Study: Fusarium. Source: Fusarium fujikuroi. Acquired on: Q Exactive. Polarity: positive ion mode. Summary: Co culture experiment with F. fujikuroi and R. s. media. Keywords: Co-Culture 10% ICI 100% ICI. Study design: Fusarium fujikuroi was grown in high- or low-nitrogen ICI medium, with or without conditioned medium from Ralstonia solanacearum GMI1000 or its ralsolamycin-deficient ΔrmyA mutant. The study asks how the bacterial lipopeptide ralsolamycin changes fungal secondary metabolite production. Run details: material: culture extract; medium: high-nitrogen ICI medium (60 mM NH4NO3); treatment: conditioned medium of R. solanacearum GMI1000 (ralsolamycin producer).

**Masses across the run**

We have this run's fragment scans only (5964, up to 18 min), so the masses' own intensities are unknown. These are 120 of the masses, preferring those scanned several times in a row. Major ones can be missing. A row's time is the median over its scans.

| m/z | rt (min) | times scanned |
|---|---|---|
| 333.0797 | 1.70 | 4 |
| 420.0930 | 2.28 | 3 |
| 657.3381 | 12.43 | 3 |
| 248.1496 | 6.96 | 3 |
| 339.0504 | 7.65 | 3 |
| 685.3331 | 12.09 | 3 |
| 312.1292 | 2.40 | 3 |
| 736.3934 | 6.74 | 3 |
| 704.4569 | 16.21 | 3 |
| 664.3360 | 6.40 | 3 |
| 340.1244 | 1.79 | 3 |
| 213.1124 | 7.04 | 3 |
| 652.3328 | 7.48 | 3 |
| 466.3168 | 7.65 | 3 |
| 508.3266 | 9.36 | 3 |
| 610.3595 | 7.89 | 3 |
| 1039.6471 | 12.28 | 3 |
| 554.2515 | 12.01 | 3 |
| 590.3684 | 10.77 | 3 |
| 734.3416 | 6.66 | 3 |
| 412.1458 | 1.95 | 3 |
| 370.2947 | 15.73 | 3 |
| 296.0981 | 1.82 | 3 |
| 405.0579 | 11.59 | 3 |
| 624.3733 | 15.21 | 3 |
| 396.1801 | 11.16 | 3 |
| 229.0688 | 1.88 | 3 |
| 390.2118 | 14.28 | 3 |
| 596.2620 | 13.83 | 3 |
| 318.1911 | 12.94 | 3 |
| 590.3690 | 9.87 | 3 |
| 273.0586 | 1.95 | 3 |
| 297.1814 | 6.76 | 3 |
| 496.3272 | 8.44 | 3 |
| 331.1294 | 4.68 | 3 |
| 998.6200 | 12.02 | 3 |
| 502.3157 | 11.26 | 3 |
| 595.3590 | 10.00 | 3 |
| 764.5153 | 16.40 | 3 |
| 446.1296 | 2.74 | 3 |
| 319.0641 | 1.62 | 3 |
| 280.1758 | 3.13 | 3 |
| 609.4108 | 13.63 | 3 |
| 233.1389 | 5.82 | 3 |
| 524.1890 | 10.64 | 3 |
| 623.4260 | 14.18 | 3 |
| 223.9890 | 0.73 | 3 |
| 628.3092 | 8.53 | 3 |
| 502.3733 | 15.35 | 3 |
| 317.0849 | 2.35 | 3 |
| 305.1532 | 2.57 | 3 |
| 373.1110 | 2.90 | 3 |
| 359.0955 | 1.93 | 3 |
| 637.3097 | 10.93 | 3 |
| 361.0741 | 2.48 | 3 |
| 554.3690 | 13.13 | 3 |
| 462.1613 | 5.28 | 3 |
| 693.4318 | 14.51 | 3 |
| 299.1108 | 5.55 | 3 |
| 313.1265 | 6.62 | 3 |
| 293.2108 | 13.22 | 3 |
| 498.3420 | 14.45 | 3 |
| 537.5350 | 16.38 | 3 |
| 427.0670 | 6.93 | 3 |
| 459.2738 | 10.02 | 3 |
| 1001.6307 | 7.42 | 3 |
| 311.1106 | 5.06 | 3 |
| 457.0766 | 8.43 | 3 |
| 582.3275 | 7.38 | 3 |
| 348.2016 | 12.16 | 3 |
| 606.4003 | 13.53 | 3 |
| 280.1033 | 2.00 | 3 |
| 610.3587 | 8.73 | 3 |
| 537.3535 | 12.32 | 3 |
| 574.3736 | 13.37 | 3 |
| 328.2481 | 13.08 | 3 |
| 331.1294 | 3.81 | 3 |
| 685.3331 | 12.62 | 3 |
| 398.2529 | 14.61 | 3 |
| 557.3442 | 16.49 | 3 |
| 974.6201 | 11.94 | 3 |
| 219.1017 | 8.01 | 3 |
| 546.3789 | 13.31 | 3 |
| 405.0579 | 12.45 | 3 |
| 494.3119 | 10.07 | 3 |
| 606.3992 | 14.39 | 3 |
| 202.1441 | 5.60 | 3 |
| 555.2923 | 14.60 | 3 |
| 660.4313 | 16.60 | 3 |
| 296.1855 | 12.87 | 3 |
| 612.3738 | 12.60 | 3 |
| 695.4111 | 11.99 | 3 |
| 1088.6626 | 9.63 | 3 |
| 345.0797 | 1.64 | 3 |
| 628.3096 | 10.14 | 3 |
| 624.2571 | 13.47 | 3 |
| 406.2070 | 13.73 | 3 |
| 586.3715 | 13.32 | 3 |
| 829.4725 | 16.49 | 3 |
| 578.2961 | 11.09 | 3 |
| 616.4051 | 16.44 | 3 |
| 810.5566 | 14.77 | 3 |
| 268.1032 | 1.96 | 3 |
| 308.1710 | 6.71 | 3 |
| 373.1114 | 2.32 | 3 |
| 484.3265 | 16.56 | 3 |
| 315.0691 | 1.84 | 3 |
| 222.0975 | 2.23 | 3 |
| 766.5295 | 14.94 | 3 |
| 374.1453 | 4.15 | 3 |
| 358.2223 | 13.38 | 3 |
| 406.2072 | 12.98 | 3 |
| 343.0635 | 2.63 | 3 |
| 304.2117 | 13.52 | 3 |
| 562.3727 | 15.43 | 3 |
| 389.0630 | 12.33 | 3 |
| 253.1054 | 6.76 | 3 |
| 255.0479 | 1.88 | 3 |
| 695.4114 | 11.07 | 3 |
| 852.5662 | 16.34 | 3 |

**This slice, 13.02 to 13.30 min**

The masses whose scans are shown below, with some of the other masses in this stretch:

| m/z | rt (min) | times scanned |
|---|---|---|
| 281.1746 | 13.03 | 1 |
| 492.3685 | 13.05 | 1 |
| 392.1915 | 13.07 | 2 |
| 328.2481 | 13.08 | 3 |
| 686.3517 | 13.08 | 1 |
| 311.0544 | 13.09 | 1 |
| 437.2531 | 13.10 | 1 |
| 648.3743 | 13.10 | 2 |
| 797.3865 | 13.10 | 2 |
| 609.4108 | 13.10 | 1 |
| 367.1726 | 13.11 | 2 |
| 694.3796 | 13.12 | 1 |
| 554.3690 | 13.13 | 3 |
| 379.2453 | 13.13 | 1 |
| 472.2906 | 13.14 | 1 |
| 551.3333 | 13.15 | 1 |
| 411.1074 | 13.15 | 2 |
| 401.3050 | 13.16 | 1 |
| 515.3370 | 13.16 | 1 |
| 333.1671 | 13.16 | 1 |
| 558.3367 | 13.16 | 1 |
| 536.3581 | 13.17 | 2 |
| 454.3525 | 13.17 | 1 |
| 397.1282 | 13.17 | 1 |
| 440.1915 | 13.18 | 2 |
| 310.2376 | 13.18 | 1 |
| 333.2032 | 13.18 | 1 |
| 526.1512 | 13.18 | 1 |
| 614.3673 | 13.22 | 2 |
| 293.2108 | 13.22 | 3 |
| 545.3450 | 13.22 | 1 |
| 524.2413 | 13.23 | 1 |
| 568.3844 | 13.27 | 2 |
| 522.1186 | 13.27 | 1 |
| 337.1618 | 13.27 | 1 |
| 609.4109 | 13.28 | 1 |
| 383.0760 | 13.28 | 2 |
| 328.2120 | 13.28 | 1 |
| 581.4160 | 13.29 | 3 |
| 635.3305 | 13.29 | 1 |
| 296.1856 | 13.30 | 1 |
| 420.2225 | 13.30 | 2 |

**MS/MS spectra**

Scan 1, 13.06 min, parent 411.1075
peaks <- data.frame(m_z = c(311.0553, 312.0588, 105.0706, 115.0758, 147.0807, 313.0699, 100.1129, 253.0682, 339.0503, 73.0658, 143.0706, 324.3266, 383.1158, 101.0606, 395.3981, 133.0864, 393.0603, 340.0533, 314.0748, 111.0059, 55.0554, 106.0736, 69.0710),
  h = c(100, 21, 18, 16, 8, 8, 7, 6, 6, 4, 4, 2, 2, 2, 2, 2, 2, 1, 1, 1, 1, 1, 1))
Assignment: Small ions: 115.0758 C6H11O2+, 105.0706 C8H9+, 100.1129 C6H14N+. Ranked ion formulas (unconfirmed): C19H19F3N2O3P+ 0.23. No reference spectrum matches.

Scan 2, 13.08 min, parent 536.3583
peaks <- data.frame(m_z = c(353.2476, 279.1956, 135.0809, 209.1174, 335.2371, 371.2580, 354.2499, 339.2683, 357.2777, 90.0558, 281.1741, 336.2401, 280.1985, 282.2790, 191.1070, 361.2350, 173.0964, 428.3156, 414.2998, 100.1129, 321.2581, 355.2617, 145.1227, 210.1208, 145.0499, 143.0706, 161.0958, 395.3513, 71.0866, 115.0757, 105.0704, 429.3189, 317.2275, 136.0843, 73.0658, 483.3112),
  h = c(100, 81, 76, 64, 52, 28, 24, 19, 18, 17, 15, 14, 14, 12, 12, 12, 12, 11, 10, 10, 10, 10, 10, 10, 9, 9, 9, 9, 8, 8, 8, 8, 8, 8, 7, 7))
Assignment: Tentative composition C30H50NO7+. Confidence 0.58.
Ranked candidates for C30H46O7 [M+NH4]+: 0.13 Ganoderic Acid C2, CC(CC(=O)CC(C)C1CC(O)C2(C)C3=C(C(=O)CC12C)C1(C)CCC(O)C(C)(C)C1CC3O)C(=O)O | 0.87 none of these
Fragment ions: 71.0866 C5H11+ | 73.0658 C4H9O+ | 105.0704 C8H9+ | 115.0757 C6H11O2+ | 135.0809 C9H11O+ | 145.0499 C6H9O4+ | 145.1227 C8H17O2+ | 161.0958 C11H13O+ | 173.0964 C12H13O+ | 191.1070 C12H15O2+ | 209.1174 C12H17O3+ | 279.1956 C17H27O3+ | 282.2790 C18H36NO+ | 339.2683 C24H35O+ | 371.2580 C24H35O3+ | 483.3112 C30H43O5+ loss of 2 H2O + NH3

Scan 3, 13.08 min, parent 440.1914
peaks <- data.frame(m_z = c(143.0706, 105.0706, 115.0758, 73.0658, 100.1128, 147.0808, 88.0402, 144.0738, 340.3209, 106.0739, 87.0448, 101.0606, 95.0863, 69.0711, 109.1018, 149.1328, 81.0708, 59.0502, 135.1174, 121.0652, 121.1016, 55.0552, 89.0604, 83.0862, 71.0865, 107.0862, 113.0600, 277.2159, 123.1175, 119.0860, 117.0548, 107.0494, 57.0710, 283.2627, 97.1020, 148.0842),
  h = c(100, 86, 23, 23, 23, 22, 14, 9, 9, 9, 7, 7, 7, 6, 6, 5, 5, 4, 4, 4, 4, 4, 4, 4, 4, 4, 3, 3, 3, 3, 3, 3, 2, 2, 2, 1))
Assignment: Ranked ion formulas (unconfirmed): C21H30NO9+ 0.61. Under C21H30NO9+: fragment formulas: 149.1328 C11H17+, 147.0808 C10H11O+, 135.1174 C10H15+, 121.1016 C9H13+, 121.0652 C8H9O+, 115.0758 C6H11O2+, 109.1018 C8H13+, 105.0706 C8H9+, 101.0606 C5H9O2+, 95.0863 C7H11+, 87.0448 C4H7O2+, 81.0708 C6H9+, 73.0658 C4H9O+, 69.0711 C5H9+, 59.0502 C3H7O+. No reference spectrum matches.

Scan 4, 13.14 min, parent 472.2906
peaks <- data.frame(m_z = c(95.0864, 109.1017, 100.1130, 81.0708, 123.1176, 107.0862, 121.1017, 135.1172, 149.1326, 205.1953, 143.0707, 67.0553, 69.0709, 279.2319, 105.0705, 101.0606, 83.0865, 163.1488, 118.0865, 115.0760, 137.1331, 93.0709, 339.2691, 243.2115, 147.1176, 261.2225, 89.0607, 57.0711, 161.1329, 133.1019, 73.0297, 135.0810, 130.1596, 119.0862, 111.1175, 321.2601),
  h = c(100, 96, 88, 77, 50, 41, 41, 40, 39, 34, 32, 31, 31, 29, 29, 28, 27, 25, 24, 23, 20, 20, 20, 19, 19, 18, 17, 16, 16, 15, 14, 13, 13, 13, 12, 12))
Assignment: Tentative composition C24H42NO8+. Confidence 0.86.
Fragment ions: 57.0711 C4H9+ | 67.0553 C5H7+ | 69.0709 C5H9+ | 73.0297 C3H5O2+ | 81.0708 C6H9+ | 83.0865 C6H11+ | 89.0607 C4H9O2+ | 93.0709 C7H9+ | 95.0864 C7H11+ | 100.1130 C6H14N+ | 101.0606 C5H9O2+ | 105.0705 C8H9+ | 107.0862 C8H11+ | 109.1017 C8H13+ | 111.1175 C8H15+ | 115.0760 C6H11O2+ | 118.0865 C5H12NO2+ | 119.0862 C9H11+ | 121.1017 C9H13+ | 123.1176 C9H15+ | 130.1596 C8H20N+ | 133.1019 C10H13+ | 135.0810 C9H11O+ | 135.1172 C10H15+ | 137.1331 C10H17+ | 147.1176 C11H15+ | 149.1326 C11H17+ | 161.1329 C12H17+ | 163.1488 C12H19+ | 205.1953 C15H25+ | 243.2115 C18H27+ | 261.2225 C18H29O+ | 279.2319 C18H31O2+

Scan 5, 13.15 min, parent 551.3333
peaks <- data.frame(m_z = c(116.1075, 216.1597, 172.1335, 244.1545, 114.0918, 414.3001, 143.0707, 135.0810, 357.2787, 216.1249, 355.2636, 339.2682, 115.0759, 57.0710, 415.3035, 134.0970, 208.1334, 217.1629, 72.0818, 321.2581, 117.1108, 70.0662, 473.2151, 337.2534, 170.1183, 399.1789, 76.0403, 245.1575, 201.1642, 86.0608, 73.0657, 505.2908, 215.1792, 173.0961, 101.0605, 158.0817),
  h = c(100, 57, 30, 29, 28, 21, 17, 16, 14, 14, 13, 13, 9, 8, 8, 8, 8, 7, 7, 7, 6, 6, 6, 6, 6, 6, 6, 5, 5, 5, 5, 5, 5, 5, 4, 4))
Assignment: Tentative composition C32H48NaO6+. Another ion of the same compound would help confirm this. Much of the strong signal is not assigned to this ion.

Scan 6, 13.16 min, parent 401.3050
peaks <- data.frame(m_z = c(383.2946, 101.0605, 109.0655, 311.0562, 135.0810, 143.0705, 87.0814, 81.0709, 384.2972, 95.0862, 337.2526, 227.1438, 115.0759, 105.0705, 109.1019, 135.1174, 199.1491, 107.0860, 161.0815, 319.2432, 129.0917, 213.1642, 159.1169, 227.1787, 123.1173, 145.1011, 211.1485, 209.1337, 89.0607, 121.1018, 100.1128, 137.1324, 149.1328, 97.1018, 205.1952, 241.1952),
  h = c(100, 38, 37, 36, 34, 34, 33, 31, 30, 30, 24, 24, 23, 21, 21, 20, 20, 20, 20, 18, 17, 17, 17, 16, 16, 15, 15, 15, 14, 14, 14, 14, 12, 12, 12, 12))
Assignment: Likely CCOC(=O)CCC(C)C1CCC2C3C(O)CC4CC(O)CCC4(C)C3CC(O)C12C or a close isomer (C26H44O5, [M+H-2H2O]+). Confidence 0.71.
Ranked candidates for C26H44O5 [M+H-2H2O]+: 0.17 CCOC(=O)CCC(C)C1CCC2C3C(O)CC4CC(O)CCC4(C)C3CC(O)C12C | 0.83 none of these
Fragment ions: 81.0709 C6H9+ | 87.0814 C5H11O+ | 95.0862 C7H11+ | 97.1018 C7H13+ | 101.0605 C5H9O2+ | 105.0705 C8H9+ | 107.0860 C8H11+ | 109.0655 C7H9O+ | 109.1019 C8H13+ | 115.0759 C6H11O2+ | 121.1018 C9H13+ | 123.1173 C9H15+ | 129.0917 C7H13O2+ | 135.0810 C9H11O+ | 135.1174 C10H15+ | 137.1324 C10H17+ | 145.1011 C11H13+ | 149.1328 C11H17+ | 159.1169 C12H15+ | 199.1491 C15H19+ | 205.1952 C15H25+ | 209.1337 C16H17+ | 211.1485 C16H19+ | 213.1642 C16H21+ | 227.1438 C16H19O+ | 241.1952 C18H25+ | 319.2432 C24H31+ | 337.2526 C24H33O+ | 383.2946 C26H39O2+ loss of H2O

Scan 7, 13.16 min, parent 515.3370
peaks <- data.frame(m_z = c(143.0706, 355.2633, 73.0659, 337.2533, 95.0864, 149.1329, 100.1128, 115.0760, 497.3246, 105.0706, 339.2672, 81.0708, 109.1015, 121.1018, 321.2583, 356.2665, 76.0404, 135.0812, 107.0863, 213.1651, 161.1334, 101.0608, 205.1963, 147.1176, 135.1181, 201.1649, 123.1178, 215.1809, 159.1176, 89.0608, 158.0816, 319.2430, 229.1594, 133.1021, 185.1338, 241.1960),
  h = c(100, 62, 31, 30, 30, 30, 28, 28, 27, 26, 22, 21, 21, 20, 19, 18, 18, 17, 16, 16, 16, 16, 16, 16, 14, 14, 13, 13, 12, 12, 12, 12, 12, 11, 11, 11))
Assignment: Likely formula C31H50O8 ([M+H-2H2O]+, ion C31H47O6+). This scan alone may not settle the call. Confidence 0.73.
Fragment ions: 73.0659 C4H9O+ | 81.0708 C6H9+ | 95.0864 C7H11+ | 101.0608 C5H9O2+ | 105.0706 C8H9+ | 107.0863 C8H11+ | 109.1015 C8H13+ | 115.0760 C6H11O2+ | 121.1018 C9H13+ | 123.1178 C9H15+ | 133.1021 C10H13+ | 135.0812 C9H11O+ | 135.1181 C10H15+ | 147.1176 C11H15+ | 149.1329 C11H17+ | 159.1176 C12H15+ | 161.1334 C12H17+ | 185.1338 C14H17+ | 201.1649 C15H21+ | 205.1963 C15H25+ | 213.1651 C16H21+ | 215.1809 C16H23+ | 229.1594 C16H21O+ | 241.1960 C18H25+ | 319.2430 C24H31+ | 321.2583 C24H33+ | 337.2533 C24H33O+ | 355.2633 C24H35O2+

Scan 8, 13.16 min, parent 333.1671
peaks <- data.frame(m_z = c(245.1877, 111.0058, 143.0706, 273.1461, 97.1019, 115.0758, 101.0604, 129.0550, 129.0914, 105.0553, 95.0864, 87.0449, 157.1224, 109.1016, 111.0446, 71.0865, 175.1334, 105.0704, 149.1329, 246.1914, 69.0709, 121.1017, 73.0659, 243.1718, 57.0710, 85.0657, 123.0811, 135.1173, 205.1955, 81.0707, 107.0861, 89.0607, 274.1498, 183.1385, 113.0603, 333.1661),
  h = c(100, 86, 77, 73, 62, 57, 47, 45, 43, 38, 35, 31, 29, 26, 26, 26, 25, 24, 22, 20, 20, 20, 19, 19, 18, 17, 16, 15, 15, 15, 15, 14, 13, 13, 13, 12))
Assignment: Likely formula C17H26O5 ([M+Na]+, ion C17H26NaO5+). Confidence 0.72.
Ranked candidates for C17H26O5 [M+Na]+: 0.46 Botrydial, CC(=O)OC1CC(C)C(C=O)C2(O)C1C(C)(C)CC2(C)C=O | 0.54 none of these
Fragment ions: 57.0710 C4H9+ | 69.0709 C5H9+ | 71.0865 C5H11+ | 73.0659 C4H9O+ | 81.0707 C6H9+ | 85.0657 C5H9O+ | 87.0449 C4H7O2+ | 95.0864 C7H11+ | 97.1019 C7H13+ | 101.0604 C5H9O2+ | 105.0553 C4H9O3+ | 105.0704 C8H9+ | 107.0861 C8H11+ | 109.1016 C8H13+ | 111.0058 C3H4NaO3+ | 111.0446 C6H7O2+ | 113.0603 C6H9O2+ | 115.0758 C6H11O2+ | 121.1017 C9H13+ | 123.0811 C8H11O+ | 129.0550 C6H9O3+ | 129.0914 C7H13O2+ | 135.1173 C10H15+ | 149.1329 C11H17+ | 157.1224 C9H17O2+ | 175.1334 C9H19O3+ | 183.1385 C11H19O2+ | 205.1955 C15H25+ | 243.1718 C15H24NaO+ loss of C2H2O4 | 245.1877 C15H26NaO+ loss of C2O4 | 273.1461 C15H22NaO3+ loss of C2H4O2 | 333.1661 C17H26NaO5+ (precursor)

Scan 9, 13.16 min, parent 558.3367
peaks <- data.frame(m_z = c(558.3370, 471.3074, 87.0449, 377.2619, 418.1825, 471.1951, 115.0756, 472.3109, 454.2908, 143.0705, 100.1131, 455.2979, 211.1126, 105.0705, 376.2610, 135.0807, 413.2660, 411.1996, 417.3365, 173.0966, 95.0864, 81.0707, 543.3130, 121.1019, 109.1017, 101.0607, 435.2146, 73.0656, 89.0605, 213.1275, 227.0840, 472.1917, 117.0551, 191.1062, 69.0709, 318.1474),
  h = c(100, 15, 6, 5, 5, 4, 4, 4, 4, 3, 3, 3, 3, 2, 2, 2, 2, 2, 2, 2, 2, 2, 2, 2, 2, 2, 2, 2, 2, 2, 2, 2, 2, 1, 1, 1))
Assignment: Small ions: 135.0807 C9H11O+, 121.1019 C9H13+, 117.0551 C5H9O3+, 115.0756 C6H11O2+, 109.1017 C8H13+, 105.0705 C8H9+, 101.0607 C5H9O2+, 100.1131 C6H14N+, 95.0864 C7H11+, 89.0605 C4H9O2+, 87.0449 C4H7O2+, 81.0707 C6H9+, 73.0656 C4H9O+. No formula scored well. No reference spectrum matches.

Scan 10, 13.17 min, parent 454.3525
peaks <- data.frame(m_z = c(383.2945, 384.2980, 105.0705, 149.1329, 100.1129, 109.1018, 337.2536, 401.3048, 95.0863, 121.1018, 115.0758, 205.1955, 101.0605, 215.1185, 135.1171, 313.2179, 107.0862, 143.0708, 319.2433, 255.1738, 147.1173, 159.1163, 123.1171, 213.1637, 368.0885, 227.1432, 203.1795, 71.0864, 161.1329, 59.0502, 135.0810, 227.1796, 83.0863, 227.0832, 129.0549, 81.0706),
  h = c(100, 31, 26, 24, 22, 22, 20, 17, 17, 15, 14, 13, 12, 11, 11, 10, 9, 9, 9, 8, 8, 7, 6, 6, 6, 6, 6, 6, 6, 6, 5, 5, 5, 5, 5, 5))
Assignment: Elutes with scan 6, and together they fit one molecule, C26H44O5, as [M+H-2H2O]+ there and [M+NH4]+ here. So this ion is probably C26H48NO5+.
Fragment ions: 59.0502 C3H7O+ | 71.0864 C5H11+ | 81.0706 C6H9+ | 83.0863 C6H11+ | 95.0863 C7H11+ | 101.0605 C5H9O2+ | 105.0705 C8H9+ | 107.0862 C8H11+ | 109.1018 C8H13+ | 115.0758 C6H11O2+ | 121.1018 C9H13+ | 123.1171 C9H15+ | 129.0549 C6H9O3+ | 135.0810 C9H11O+ | 135.1171 C10H15+ | 147.1173 C11H15+ | 149.1329 C11H17+ | 161.1329 C12H17+ | 203.1795 C15H23+ | 205.1955 C15H25+ | 213.1637 C16H21+ | 227.1432 C16H19O+ | 227.1796 C17H23+ | 337.2536 C24H33O+ | 383.2945 C26H39O2+ | 401.3048 C26H41O3+ loss of 2 H2O + NH3

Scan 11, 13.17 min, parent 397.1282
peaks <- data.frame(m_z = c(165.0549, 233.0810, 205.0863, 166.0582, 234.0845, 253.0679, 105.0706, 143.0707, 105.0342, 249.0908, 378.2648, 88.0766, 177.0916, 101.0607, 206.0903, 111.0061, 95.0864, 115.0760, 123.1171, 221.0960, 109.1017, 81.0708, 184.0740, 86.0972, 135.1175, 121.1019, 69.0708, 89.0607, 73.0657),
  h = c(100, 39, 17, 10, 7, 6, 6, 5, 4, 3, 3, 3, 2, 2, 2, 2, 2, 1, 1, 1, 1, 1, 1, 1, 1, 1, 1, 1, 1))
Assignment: Likely formula C22H20O7 ([M+H]+, ion C22H21O7+). Confidence 0.77.
Ranked candidates for C22H20O7 [M+H]+: 0.10 CC=CC1=CC2=CC(=O)C(C)(OC(=O)c3c(C)cc(O)cc3OC)C(=O)C2=CO1 | 0.90 none of these
Fragment ions: 105.0706 C8H9+ | 165.0549 C9H9O3+ | 205.0863 C12H13O3+ | 233.0810 C13H13O4+

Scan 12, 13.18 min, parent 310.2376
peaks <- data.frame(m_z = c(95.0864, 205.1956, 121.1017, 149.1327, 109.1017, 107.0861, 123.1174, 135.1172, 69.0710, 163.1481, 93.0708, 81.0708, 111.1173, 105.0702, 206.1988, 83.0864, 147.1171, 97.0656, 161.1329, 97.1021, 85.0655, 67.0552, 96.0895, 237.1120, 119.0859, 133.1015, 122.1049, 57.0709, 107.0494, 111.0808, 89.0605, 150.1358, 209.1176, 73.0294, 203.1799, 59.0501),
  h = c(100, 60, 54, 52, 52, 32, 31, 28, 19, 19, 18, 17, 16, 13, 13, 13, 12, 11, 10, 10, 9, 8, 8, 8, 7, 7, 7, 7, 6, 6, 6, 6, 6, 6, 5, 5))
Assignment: Likely formula C18H28O3 ([M+NH4]+, ion C18H32NO3+). Confidence 0.84.
Fragment ions: 57.0709 C4H9+ | 59.0501 C3H7O+ | 67.0552 C5H7+ | 69.0710 C5H9+ | 73.0294 C3H5O2+ | 81.0708 C6H9+ | 83.0864 C6H11+ | 85.0655 C5H9O+ | 93.0708 C7H9+ | 95.0864 C7H11+ | 97.0656 C6H9O+ | 97.1021 C7H13+ | 105.0702 C8H9+ | 107.0494 C7H7O+ | 107.0861 C8H11+ | 109.1017 C8H13+ | 111.0808 C7H11O+ | 111.1173 C8H15+ | 119.0859 C9H11+ | 121.1017 C9H13+ | 123.1174 C9H15+ | 133.1015 C10H13+ | 135.1172 C10H15+ | 147.1171 C11H15+ | 149.1327 C11H17+ | 161.1329 C12H17+ | 163.1481 C12H19+ | 203.1799 C15H23+ | 205.1956 C15H25+ | 209.1176 C12H17O3+

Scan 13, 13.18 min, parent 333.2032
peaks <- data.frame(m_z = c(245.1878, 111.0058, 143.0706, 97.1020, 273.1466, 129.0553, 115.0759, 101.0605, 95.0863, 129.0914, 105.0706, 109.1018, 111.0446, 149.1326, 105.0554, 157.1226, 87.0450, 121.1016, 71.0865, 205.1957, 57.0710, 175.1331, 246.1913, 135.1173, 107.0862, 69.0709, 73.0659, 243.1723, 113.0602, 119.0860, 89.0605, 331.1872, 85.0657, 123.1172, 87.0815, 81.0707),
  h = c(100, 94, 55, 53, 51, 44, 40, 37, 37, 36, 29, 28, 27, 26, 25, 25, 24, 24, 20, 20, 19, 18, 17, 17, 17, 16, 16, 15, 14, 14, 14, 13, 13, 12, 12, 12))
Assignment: Likely formula C18H30O4 ([M+Na]+, ion C18H30NaO4+). Confidence 0.93.
Fragment ions: 57.0710 C4H9+ | 69.0709 C5H9+ | 71.0865 C5H11+ | 73.0659 C4H9O+ | 81.0707 C6H9+ | 85.0657 C5H9O+ | 87.0450 C4H7O2+ | 87.0815 C5H11O+ | 95.0863 C7H11+ | 97.1020 C7H13+ | 101.0605 C5H9O2+ | 105.0554 C4H9O3+ | 105.0706 C8H9+ | 107.0862 C8H11+ | 109.1018 C8H13+ | 111.0058 C3H4NaO3+ | 111.0446 C6H7O2+ | 113.0602 C6H9O2+ | 115.0759 C6H11O2+ | 119.0860 C9H11+ | 121.1016 C9H13+ | 123.1172 C9H15+ | 129.0553 C6H9O3+ | 129.0914 C7H13O2+ | 135.1173 C10H15+ | 149.1326 C11H17+ | 157.1226 C9H17O2+ | 175.1331 C9H19O3+ | 205.1957 C15H25+ | 243.1723 C15H24NaO+ loss of C3H6O3 | 245.1878 C15H26NaO+ loss of C3H4O3 | 273.1466 C15H22NaO3+ loss of C3H8O

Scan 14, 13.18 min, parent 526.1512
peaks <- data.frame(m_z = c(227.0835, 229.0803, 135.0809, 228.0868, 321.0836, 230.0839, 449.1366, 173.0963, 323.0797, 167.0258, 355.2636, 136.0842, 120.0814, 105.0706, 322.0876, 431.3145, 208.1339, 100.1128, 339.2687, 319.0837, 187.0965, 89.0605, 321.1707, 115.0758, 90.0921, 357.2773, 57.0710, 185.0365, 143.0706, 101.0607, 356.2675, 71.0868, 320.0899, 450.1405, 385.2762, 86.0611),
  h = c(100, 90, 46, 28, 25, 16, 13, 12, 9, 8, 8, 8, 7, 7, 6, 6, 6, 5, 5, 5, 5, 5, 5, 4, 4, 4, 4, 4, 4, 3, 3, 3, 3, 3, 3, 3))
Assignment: Small ions: 135.0809 C9H11O+, 120.0814 C8H10N+, 105.0706 C8H9+, 100.1128 C6H14N+. No formula scored well. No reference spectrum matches.

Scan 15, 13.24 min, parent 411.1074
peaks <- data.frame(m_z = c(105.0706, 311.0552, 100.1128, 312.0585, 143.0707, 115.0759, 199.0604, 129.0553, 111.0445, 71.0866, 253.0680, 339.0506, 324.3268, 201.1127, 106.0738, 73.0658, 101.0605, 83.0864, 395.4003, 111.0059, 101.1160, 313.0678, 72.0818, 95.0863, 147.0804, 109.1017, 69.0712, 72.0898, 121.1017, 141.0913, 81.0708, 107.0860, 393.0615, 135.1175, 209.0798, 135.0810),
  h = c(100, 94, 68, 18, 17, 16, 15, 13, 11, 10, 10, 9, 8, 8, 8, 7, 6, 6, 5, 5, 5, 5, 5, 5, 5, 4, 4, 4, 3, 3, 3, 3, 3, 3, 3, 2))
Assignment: Small ions: 129.0553 C6H9O3+, 115.0759 C6H11O2+, 111.0445 C6H7O2+, 105.0706 C8H9+, 101.0605 C5H9O2+, 100.1128 C6H14N+, 83.0864 C6H11+. Ranked ion formulas (unconfirmed): C19H19F3N2O3P+ 0.22. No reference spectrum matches.

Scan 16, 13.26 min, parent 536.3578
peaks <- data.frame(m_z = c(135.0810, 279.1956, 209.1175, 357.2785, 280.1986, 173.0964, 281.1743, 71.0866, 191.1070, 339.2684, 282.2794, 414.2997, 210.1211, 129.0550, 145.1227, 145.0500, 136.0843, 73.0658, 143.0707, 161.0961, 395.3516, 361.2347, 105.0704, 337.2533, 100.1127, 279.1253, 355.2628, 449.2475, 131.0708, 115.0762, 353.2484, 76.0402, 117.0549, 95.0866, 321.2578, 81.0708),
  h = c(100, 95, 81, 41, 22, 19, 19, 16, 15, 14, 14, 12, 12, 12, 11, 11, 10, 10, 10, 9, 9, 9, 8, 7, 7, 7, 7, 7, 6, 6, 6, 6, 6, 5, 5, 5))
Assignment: Likely formula C30H46O7 ([M+NH4]+, ion C30H50NO7+). Confidence 0.96. Class: Benzene and substituted derivatives.
Fragment ions: 71.0866 C5H11+ | 73.0658 C4H9O+ | 81.0708 C6H9+ | 95.0866 C7H11+ | 105.0704 C8H9+ | 115.0762 C6H11O2+ | 117.0549 C5H9O3+ | 129.0550 C6H9O3+ | 131.0708 C6H11O3+ | 135.0810 C9H11O+ | 145.0500 C6H9O4+ | 145.1227 C8H17O2+ | 161.0961 C11H13O+ | 173.0964 C12H13O+ | 191.1070 C12H15O2+ | 209.1175 C12H17O3+ | 279.1956 C17H27O3+ | 282.2794 C18H36NO+ | 339.2684 C24H35O+ | 357.2785 C24H37O2+

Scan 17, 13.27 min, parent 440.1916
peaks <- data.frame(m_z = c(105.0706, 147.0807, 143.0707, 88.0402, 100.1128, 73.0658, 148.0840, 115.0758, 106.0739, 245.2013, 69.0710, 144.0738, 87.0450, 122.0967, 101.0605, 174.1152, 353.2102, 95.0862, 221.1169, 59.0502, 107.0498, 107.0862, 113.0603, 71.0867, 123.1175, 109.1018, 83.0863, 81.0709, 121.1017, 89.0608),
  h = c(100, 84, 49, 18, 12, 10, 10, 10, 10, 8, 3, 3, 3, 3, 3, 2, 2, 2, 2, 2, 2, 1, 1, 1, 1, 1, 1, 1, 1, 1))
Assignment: Tentative composition C21H30NO9+. This spectrum alone may not be enough to confirm it. Confidence 0.63.
Fragment ions: 73.0658 C4H9O+ | 105.0706 C8H9+ | 115.0758 C6H11O2+ | 147.0807 C10H11O+

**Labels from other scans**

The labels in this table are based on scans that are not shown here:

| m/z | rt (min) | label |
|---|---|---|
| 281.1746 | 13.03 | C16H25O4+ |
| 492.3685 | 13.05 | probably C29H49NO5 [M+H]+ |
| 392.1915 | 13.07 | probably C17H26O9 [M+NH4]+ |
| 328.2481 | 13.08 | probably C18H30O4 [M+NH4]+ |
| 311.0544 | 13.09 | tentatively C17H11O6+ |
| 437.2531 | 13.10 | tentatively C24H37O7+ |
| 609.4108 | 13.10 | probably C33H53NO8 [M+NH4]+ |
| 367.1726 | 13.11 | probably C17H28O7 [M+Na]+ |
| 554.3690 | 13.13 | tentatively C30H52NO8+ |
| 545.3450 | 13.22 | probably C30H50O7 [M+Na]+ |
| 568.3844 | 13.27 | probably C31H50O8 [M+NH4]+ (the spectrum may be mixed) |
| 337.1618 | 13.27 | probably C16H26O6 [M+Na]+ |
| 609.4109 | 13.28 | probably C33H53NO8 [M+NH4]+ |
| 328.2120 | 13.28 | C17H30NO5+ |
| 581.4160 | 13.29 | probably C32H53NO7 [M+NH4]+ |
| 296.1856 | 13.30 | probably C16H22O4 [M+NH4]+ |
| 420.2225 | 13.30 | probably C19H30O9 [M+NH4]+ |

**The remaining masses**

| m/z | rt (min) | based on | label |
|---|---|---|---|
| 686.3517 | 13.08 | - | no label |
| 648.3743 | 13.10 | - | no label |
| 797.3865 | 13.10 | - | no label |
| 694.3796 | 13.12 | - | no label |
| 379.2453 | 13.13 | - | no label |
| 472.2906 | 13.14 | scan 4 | tentatively C24H42NO8+ |
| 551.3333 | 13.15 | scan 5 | tentatively C32H48NaO6+ (the spectrum may be mixed) |
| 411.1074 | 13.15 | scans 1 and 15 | no label |
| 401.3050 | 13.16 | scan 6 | likely CCOC(=O)CCC(C)C1CCC2C3C(O)CC4CC(O)CCC4(C)C3CC(O)C12C or an isomer, C26H44O5 [M+H-2H2O]+ |
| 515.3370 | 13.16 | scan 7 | probably C31H50O8 [M+H-2H2O]+ |
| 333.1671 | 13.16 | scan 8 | probably C17H26O5 [M+Na]+ |
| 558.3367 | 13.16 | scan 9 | no label |
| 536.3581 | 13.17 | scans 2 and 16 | probably C30H46O7 [M+NH4]+ |
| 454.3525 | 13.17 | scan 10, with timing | probably [M+NH4]+ of the molecule that gives 401.3050 (C26H44O5) |
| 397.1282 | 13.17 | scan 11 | probably C22H20O7 [M+H]+ |
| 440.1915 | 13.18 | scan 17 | tentatively C21H30NO9+ |
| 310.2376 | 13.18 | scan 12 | probably C18H28O3 [M+NH4]+ |
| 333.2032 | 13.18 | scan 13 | probably C18H30O4 [M+Na]+ |
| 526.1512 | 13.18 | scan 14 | no label |
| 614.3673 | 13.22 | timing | probably [M+Na]+ of the molecule that gives 609.4109 (C33H53NO8) |
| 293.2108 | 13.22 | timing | probably [M+H]+ of the molecule that gives 310.2376 (C18H28O3) |
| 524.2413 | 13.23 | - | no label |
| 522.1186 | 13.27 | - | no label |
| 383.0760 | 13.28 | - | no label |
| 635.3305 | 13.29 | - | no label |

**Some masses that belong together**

- At 13.16 min, 2 masses probably come from one molecule, likely CCOC(=O)CCC(C)C1CCC2C3C(O)CC4CC(O)CCC4(C)C3CC(O)C12C or an isomer (C26H44O5): 401.3050 [M+H-2H2O]+ and 454.3525 [M+NH4]+.
- At 13.18 min, 2 masses probably come from one molecule, C18H28O3: 310.2376 [M+NH4]+ and 293.2108 [M+H]+.
- At 13.28 min, 2 masses probably come from one molecule, C33H53NO8: 609.4109 [M+NH4]+ and 614.3673 [M+Na]+.